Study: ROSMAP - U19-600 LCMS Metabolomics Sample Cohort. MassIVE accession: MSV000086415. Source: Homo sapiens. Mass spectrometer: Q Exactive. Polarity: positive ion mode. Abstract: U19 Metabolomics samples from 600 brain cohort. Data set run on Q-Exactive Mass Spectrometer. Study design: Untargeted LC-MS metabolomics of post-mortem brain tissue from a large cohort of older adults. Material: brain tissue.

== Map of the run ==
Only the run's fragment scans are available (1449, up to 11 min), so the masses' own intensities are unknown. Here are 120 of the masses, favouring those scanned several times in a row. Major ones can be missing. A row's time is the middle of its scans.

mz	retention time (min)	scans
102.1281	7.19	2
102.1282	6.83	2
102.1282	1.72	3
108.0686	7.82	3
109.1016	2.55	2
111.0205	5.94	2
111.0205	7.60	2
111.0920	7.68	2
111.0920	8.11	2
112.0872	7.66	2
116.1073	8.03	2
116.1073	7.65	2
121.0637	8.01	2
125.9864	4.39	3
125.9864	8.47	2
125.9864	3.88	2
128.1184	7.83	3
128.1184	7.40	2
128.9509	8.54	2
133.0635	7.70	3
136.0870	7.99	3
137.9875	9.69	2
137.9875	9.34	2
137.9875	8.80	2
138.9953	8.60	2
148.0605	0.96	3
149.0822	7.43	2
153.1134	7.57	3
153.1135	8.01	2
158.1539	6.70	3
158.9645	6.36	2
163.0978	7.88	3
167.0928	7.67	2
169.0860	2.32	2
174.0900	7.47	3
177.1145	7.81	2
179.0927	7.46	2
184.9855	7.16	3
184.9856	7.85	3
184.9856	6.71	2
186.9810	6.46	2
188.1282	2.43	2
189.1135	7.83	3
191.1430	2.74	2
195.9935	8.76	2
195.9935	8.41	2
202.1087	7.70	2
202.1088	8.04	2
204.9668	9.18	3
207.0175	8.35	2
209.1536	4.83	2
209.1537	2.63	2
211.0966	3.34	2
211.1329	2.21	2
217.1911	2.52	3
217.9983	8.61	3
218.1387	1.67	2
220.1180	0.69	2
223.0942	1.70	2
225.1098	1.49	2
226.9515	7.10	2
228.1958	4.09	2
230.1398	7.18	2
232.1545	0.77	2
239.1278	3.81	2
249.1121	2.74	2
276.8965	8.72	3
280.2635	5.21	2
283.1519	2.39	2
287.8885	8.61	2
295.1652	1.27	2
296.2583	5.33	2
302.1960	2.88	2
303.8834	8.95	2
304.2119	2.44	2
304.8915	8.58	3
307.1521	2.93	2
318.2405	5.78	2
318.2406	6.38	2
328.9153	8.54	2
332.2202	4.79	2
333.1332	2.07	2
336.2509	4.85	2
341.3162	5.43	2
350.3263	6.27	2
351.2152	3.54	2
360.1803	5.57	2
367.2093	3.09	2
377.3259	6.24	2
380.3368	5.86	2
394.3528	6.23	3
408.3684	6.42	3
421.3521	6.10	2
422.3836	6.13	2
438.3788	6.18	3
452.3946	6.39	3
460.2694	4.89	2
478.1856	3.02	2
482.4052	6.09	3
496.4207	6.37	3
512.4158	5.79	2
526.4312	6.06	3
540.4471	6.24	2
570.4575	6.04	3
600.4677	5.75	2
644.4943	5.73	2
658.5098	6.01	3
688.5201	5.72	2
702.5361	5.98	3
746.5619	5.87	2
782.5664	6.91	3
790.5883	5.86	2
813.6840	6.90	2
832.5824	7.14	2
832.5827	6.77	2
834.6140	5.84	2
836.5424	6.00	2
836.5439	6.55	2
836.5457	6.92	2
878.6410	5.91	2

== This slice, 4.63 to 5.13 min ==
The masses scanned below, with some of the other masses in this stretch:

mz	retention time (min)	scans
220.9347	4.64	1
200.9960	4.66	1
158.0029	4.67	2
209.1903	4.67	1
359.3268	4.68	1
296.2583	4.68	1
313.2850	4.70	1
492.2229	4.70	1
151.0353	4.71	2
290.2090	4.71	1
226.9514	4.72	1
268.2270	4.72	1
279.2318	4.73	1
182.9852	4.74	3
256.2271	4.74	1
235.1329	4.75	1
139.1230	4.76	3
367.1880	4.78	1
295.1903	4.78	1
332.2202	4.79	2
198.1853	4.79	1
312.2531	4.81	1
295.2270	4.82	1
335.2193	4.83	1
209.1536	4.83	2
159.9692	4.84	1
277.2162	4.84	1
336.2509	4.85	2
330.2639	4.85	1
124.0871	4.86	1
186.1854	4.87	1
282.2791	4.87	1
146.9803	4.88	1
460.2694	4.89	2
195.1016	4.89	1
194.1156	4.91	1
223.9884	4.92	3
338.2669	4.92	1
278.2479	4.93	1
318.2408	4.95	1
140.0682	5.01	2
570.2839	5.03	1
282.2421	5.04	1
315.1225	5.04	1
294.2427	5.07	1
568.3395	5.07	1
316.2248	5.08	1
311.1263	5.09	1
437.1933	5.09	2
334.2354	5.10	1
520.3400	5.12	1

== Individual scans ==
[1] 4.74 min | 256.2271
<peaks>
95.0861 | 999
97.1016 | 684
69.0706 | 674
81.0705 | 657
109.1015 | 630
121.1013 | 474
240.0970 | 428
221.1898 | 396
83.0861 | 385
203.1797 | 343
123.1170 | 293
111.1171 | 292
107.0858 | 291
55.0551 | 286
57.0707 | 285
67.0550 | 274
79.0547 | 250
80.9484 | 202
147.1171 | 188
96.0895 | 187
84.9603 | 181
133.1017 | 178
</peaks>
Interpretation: Ion C15H30NO2+, likely [M+NH4]+ of C15H26O2; structure open.
Peaks:
- 55.0551: C4H7+
- 57.0707: C4H9+
- 67.0550: C5H7+
- 69.0706: C5H9+
- 79.0547: C6H7+
- 81.0705: C6H9+
- 83.0861: C6H11+
- 95.0861: C7H11+
- 97.1016: C7H13+
- 107.0858: C8H11+
- 109.1015: C8H13+
- 111.1171: C8H15+
- 121.1013: C9H13+
- 123.1170: C9H15+
- 133.1017: C10H13+
- 203.1797: C15H23+ (loss of 2 H2O + NH3)
- 221.1898: C15H25O+ (loss of H2O + NH3)

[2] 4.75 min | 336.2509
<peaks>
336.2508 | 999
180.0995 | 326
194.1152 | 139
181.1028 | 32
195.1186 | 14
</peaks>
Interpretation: Ion formula probably C18H35NNaO3+. A better scan would help confirm this.
Peaks:
- 180.0995: C8H15NNaO2+
- 194.1152: C9H17NNaO2+
- 336.2508: C18H35NNaO3+ (precursor)

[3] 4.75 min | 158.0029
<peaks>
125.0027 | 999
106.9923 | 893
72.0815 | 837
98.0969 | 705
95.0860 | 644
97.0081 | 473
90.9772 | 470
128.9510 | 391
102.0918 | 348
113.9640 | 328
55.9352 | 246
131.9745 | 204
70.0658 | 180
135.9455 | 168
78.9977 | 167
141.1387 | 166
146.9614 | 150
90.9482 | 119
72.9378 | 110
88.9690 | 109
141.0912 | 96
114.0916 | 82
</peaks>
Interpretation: No confident formula. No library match.

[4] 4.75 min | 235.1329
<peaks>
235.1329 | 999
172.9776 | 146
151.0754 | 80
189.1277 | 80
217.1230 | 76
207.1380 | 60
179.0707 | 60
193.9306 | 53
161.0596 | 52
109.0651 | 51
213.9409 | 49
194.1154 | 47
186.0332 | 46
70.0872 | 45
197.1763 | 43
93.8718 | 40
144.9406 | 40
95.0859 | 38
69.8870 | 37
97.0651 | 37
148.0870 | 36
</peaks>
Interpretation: Composition C14H19O3+; not identified further.

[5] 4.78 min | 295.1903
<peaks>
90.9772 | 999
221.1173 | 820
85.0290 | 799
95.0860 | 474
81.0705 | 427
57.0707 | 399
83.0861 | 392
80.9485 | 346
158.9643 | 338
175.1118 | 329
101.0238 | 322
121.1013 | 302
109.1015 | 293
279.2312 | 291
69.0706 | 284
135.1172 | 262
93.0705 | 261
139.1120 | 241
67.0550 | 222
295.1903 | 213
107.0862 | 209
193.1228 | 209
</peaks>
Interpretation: Ion formula probably C17H27O4+.
Peaks:
- 57.0707: C4H9+
- 67.0550: C5H7+
- 69.0706: C5H9+
- 81.0705: C6H9+
- 83.0861: C6H11+
- 85.0290: C4H5O2+
- 93.0705: C7H9+
- 95.0860: C7H11+
- 101.0238: C4H5O3+
- 107.0862: C8H11+
- 109.1015: C8H13+
- 121.1013: C9H13+
- 135.1172: C10H15+
- 139.1120: C9H15O+
- 175.1118: C12H15O+
- 193.1228: C12H17O2+
- 221.1173: C13H17O3+ (loss of C4H10O)
- 295.1903: C17H27O4+ (precursor)

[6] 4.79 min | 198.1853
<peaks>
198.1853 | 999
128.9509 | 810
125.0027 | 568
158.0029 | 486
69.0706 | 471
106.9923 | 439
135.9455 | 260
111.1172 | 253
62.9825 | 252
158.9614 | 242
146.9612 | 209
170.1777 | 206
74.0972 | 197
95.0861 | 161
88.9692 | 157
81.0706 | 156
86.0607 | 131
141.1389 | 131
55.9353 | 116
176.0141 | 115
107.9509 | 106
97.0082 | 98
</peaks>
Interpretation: Likely inorganic or metal-containing ion. A better scan would help confirm this.

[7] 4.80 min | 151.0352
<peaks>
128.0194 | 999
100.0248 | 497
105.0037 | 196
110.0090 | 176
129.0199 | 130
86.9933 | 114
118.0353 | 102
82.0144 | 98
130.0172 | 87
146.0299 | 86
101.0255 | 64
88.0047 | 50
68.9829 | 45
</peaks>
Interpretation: Reads as magnesium adduct ion (MgC5H7N2O2+).

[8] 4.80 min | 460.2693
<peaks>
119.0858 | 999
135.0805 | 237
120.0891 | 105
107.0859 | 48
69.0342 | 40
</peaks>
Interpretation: Tentative formulas, best first: C26H38NO6+, score 0.78. Assuming C26H38NO6+: assigned ions: 135.0805 C9H11O+, 119.0858 C9H11+, 107.0859 C8H11+. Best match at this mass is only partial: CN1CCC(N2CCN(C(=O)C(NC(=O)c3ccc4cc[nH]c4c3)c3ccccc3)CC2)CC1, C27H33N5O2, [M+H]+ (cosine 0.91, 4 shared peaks).

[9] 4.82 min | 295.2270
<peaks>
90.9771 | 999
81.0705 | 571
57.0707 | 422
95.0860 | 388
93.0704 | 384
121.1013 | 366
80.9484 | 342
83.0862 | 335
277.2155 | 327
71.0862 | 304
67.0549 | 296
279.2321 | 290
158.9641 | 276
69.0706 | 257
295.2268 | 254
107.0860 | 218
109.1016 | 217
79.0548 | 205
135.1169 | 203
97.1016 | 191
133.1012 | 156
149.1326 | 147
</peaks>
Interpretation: Ion C18H31O3+, likely [M+H]+ of C18H30O3; structure open.
Peaks:
- 57.0707: C4H9+
- 67.0549: C5H7+
- 69.0706: C5H9+
- 71.0862: C5H11+
- 79.0548: C6H7+
- 81.0705: C6H9+
- 83.0862: C6H11+
- 93.0704: C7H9+
- 95.0860: C7H11+
- 97.1016: C7H13+
- 107.0860: C8H11+
- 109.1016: C8H13+
- 121.1013: C9H13+
- 133.1012: C10H13+
- 135.1169: C10H15+
- 149.1326: C11H17+
- 295.2268: C18H31O3+ (precursor)

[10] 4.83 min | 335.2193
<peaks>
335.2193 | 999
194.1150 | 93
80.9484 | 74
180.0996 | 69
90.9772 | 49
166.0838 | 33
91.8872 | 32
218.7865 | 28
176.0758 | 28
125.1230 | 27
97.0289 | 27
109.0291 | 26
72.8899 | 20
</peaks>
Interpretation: Composition C18H32NaO4+; not identified further. This ion alone may not settle the call.

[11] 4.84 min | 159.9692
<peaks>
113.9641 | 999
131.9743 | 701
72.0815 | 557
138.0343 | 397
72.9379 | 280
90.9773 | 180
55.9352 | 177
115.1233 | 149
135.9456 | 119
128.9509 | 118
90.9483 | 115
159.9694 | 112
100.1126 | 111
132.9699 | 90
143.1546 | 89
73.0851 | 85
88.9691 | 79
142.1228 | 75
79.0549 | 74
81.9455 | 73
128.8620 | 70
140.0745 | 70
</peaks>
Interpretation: Likely inorganic or metal-containing ion.

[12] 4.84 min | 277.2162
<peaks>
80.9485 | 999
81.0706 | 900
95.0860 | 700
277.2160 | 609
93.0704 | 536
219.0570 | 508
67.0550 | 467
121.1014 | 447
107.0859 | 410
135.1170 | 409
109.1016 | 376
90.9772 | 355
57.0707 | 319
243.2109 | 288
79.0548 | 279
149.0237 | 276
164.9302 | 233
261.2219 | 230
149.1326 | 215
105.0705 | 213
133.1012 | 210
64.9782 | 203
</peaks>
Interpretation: Comes out with scan 9, and the two masses fit one molecule, C18H30O3, as [M+H]+ there and [M+H-H2O]+ here. The ion is then C18H29O2+.
Peaks:
- 57.0707: C4H9+
- 67.0550: C5H7+
- 79.0548: C6H7+
- 81.0706: C6H9+
- 93.0704: C7H9+
- 95.0860: C7H11+
- 105.0705: C8H9+
- 107.0859: C8H11+
- 109.1016: C8H13+
- 121.1014: C9H13+
- 133.1012: C10H13+
- 135.1170: C10H15+
- 149.1326: C11H17+
- 277.2160: C18H29O2+ (precursor)

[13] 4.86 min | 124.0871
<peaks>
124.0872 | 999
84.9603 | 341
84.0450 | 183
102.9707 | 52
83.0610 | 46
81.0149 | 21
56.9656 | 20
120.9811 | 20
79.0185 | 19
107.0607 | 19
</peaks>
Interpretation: Ion formula probably C6H10N3+. A better scan would help confirm this.

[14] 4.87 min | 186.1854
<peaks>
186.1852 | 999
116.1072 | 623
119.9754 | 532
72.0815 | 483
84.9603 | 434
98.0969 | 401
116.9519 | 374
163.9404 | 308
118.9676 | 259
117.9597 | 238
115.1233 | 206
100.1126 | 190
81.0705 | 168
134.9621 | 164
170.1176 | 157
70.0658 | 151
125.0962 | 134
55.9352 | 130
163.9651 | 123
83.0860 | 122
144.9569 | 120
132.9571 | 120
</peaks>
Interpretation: Composition C11H24NO+; not identified further. Some main peaks are unassigned, so the spectrum may be mixed.

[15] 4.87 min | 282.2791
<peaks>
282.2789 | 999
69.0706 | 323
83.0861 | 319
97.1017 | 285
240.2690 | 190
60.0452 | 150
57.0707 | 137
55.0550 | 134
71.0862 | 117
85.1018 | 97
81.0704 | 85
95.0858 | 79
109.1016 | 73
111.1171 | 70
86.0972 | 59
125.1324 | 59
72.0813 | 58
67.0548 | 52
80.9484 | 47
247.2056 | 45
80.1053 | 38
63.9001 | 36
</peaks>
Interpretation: Composition C18H36NO+; not identified further.
Peaks:
- 55.0550: C4H7+
- 57.0707: C4H9+
- 60.0452: C2H6NO+
- 67.0548: C5H7+
- 69.0706: C5H9+
- 71.0862: C5H11+
- 72.0813: C4H10N+
- 81.0704: C6H9+
- 83.0861: C6H11+
- 85.1018: C6H13+
- 86.0972: C5H12N+
- 95.0858: C7H11+
- 97.1017: C7H13+
- 109.1016: C8H13+
- 111.1171: C8H15+
- 125.1324: C9H17+
- 240.2690: C16H34N+ (loss of C2H2O)
- 282.2789: C18H36NO+ (precursor)
Structure candidates, most likely first:
- N-[(E)-hexadec-2-enyl]acetamide, CCCCCCCCCCCCCC=CCNC(C)=O as [M+H]+ 26%
- N-[(2S,3R)-3-hydroxyhexadecan-2-yl]acetamide, CCCCCCCCCCCCCC(O)C(C)NC(C)=O as [M+H-H2O]+ 8%
- not listed 66%

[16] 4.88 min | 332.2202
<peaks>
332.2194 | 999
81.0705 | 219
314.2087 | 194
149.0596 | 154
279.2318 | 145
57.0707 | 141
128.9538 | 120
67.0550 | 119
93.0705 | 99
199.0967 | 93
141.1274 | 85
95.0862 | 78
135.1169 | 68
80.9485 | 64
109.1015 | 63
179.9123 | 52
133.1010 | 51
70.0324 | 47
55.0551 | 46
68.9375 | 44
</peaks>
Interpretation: Ion formula probably C18H31NNaO3+. A better scan would help confirm this.
Peaks:
- 55.0551: C4H7+
- 57.0707: C4H9+
- 67.0550: C5H7+
- 81.0705: C6H9+
- 93.0705: C7H9+
- 95.0862: C7H11+
- 109.1015: C8H13+
- 133.1010: C10H13+
- 135.1169: C10H15+
- 141.1274: C9H17O+
- 149.0596: C9H9O2+
- 279.2318: C18H31O2+ (loss of NNaO)
- 332.2194: C18H31NNaO3+ (precursor)

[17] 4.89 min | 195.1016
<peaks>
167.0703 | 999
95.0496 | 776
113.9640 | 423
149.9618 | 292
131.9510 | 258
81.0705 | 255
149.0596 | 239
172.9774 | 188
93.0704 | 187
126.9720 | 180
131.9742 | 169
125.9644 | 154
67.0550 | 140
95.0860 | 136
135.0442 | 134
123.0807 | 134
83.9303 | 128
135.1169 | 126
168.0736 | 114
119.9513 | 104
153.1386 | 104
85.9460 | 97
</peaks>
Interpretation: Ion C11H15O3+, likely [M+H]+ of C11H14O3; structure open.
Peaks:
- 67.0550: C5H7+
- 81.0705: C6H9+
- 93.0704: C7H9+
- 95.0496: C6H7O+
- 95.0860: C7H11+
- 123.0807: C8H11O+ (loss of C3H4O2)
- 135.0442: C8H7O2+ (loss of C3H8O)
- 149.0596: C9H9O2+ (loss of C2H6O)
- 167.0703: C9H11O3+ (loss of C2H4)
Structure candidates for C11H14O3 [M+H]+, most likely first:
- Ethyl 4-ethoxybenzoate, CCOC(=O)c1ccc(OCC)cc1 46%
- not listed 54%

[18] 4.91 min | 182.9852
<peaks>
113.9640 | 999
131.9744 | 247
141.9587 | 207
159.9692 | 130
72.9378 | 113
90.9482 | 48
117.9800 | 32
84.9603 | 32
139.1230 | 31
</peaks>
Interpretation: Likely inorganic or metal-containing ion.

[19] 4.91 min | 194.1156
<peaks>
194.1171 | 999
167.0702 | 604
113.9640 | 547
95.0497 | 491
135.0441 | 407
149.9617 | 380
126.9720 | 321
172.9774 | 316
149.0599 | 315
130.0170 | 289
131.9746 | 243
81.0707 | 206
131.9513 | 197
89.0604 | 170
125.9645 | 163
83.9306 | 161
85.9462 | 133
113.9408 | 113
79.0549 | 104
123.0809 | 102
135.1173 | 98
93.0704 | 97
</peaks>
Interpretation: Likely inorganic or metal-containing ion. A better scan would help confirm this.

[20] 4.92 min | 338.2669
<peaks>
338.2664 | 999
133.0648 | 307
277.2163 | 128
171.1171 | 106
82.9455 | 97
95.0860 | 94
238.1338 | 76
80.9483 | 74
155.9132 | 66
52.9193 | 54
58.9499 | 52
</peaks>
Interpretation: Composition C18H37NNaO3+; not identified further. This ion alone may not settle the call.

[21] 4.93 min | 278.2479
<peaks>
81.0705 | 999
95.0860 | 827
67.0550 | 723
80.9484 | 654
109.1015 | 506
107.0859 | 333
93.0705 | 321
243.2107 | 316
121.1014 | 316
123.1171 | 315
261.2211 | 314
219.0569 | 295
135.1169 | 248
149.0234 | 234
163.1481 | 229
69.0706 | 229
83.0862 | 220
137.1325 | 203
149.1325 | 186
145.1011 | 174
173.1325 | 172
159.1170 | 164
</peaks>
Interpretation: Composition C18H32NO+; not identified further.
Peaks:
- 67.0550: C5H7+
- 69.0706: C5H9+
- 81.0705: C6H9+
- 83.0862: C6H11+
- 93.0705: C7H9+
- 95.0860: C7H11+
- 107.0859: C8H11+
- 109.1015: C8H13+
- 121.1014: C9H13+
- 123.1171: C9H15+
- 135.1169: C10H15+
- 137.1325: C10H17+
- 145.1011: C11H13+
- 149.1325: C11H17+
- 163.1481: C12H19+
- 243.2107: C18H27+ (loss of H2O + NH3)
- 261.2211: C18H29O+ (loss of NH3)

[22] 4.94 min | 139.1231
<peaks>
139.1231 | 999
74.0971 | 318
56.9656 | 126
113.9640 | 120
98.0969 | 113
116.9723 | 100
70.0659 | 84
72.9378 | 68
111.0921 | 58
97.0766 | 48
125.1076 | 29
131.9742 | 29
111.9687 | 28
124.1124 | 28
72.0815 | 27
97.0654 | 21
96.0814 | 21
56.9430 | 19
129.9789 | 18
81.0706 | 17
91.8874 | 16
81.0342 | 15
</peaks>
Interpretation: Ion formula probably C8H15N2+. This spectrum alone may not be enough to confirm it.
Peaks:
- 70.0659: C4H8N+ (loss of C4H7N)
- 72.0815: C4H10N+ (loss of C4H5N)
- 74.0971: C4H12N+ (loss of C4H3N)
- 81.0706: C6H9+ (loss of C2H6N2)
- 96.0814: C6H10N+ (loss of C2H5N)
- 97.0766: C5H9N2+ (loss of C3H6)
- 98.0969: C6H12N+ (loss of C2H3N)
- 111.0921: C6H11N2+ (loss of C2H4)
- 125.1076: C7H13N2+ (loss of CH2)
- 139.1231: C8H15N2+ (precursor)

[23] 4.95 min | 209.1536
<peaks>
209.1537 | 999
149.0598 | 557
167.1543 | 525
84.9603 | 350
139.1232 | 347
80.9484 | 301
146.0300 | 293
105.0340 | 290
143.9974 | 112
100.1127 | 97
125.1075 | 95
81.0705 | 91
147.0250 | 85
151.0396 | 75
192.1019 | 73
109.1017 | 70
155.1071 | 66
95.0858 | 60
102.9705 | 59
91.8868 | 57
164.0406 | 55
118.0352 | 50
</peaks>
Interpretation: Composition C13H21O2+; not identified further. A better scan would help confirm this. Some main peaks are unassigned, so the spectrum may be mixed.

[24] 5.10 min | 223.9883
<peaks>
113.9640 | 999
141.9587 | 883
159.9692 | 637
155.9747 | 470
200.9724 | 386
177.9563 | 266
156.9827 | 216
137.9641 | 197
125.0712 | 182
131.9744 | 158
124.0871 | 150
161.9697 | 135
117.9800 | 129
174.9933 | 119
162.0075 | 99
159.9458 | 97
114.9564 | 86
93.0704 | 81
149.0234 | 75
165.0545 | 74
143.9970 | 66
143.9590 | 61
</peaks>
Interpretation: Likely inorganic or metal-containing ion.

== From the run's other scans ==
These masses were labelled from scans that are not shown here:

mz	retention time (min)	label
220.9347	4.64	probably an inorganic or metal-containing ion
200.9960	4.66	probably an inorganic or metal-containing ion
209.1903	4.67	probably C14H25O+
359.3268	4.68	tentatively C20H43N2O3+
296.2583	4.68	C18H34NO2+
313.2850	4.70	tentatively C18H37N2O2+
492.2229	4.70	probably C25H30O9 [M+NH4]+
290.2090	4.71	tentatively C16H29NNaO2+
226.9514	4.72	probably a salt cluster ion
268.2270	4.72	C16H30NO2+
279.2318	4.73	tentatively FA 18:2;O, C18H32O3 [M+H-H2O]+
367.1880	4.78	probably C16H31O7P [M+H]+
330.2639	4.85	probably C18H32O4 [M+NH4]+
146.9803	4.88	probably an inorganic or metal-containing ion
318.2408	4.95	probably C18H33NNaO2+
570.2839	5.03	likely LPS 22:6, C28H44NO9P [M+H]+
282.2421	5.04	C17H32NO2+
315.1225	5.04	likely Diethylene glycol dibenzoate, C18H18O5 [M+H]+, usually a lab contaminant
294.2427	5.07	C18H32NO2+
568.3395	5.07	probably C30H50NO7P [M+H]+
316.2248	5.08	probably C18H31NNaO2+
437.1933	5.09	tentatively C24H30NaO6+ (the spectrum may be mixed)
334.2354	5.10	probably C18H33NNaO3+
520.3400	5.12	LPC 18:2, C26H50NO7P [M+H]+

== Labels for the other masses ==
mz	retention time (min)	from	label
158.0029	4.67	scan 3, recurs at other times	unlabelled (perhaps background, or a peak's tail)
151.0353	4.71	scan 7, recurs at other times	probably a magnesium adduct ion (perhaps background, or a peak's tail)
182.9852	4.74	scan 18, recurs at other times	probably an inorganic or metal-containing ion (perhaps background, or a peak's tail)
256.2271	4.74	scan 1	probably C15H26O2 [M+NH4]+
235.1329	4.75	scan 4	probably C14H19O3+
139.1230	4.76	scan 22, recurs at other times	tentatively C8H15N2+ (perhaps background, or a peak's tail)
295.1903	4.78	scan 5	tentatively C17H27O4+
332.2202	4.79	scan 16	tentatively C18H31NNaO3+
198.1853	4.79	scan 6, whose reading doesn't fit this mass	unlabelled
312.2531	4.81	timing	probably [M+NH4]+ of the molecule that gives 295.2270 (C18H30O3)
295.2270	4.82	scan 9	probably C18H30O3 [M+H]+
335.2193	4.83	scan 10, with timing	probably [M+Na]+ of the molecule that gives 330.2639 (C18H32O4)
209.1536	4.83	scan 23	probably C13H21O2+ (the spectrum may be mixed)
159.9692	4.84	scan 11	probably an inorganic or metal-containing ion
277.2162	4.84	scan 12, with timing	probably [M+H-H2O]+ of the molecule that gives 295.2270 (C18H30O3)
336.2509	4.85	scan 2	tentatively C18H35NNaO3+
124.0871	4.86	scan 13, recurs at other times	tentatively C6H10N3+ (perhaps background, or a peak's tail)
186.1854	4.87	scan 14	probably C11H24NO+ (the spectrum may be mixed)
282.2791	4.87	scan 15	C18H36NO+
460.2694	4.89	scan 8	unlabelled
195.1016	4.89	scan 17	probably C11H14O3 [M+H]+
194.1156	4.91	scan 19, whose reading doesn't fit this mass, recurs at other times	unlabelled (perhaps background, or a peak's tail)
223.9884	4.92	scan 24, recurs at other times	probably an inorganic or metal-containing ion (perhaps background, or a peak's tail)
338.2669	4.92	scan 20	probably C18H37NNaO3+
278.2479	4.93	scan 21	C18H32NO+
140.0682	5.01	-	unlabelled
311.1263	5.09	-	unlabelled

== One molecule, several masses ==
- At 4.82 min, 3 masses probably come from one molecule, C18H30O3: 295.2270 [M+H]+, 312.2531 [M+NH4]+ and 277.2162 [M+H-H2O]+.
- At 4.85 min, 2 masses probably come from one molecule, C18H32O4: 330.2639 [M+NH4]+ and 335.2193 [M+Na]+.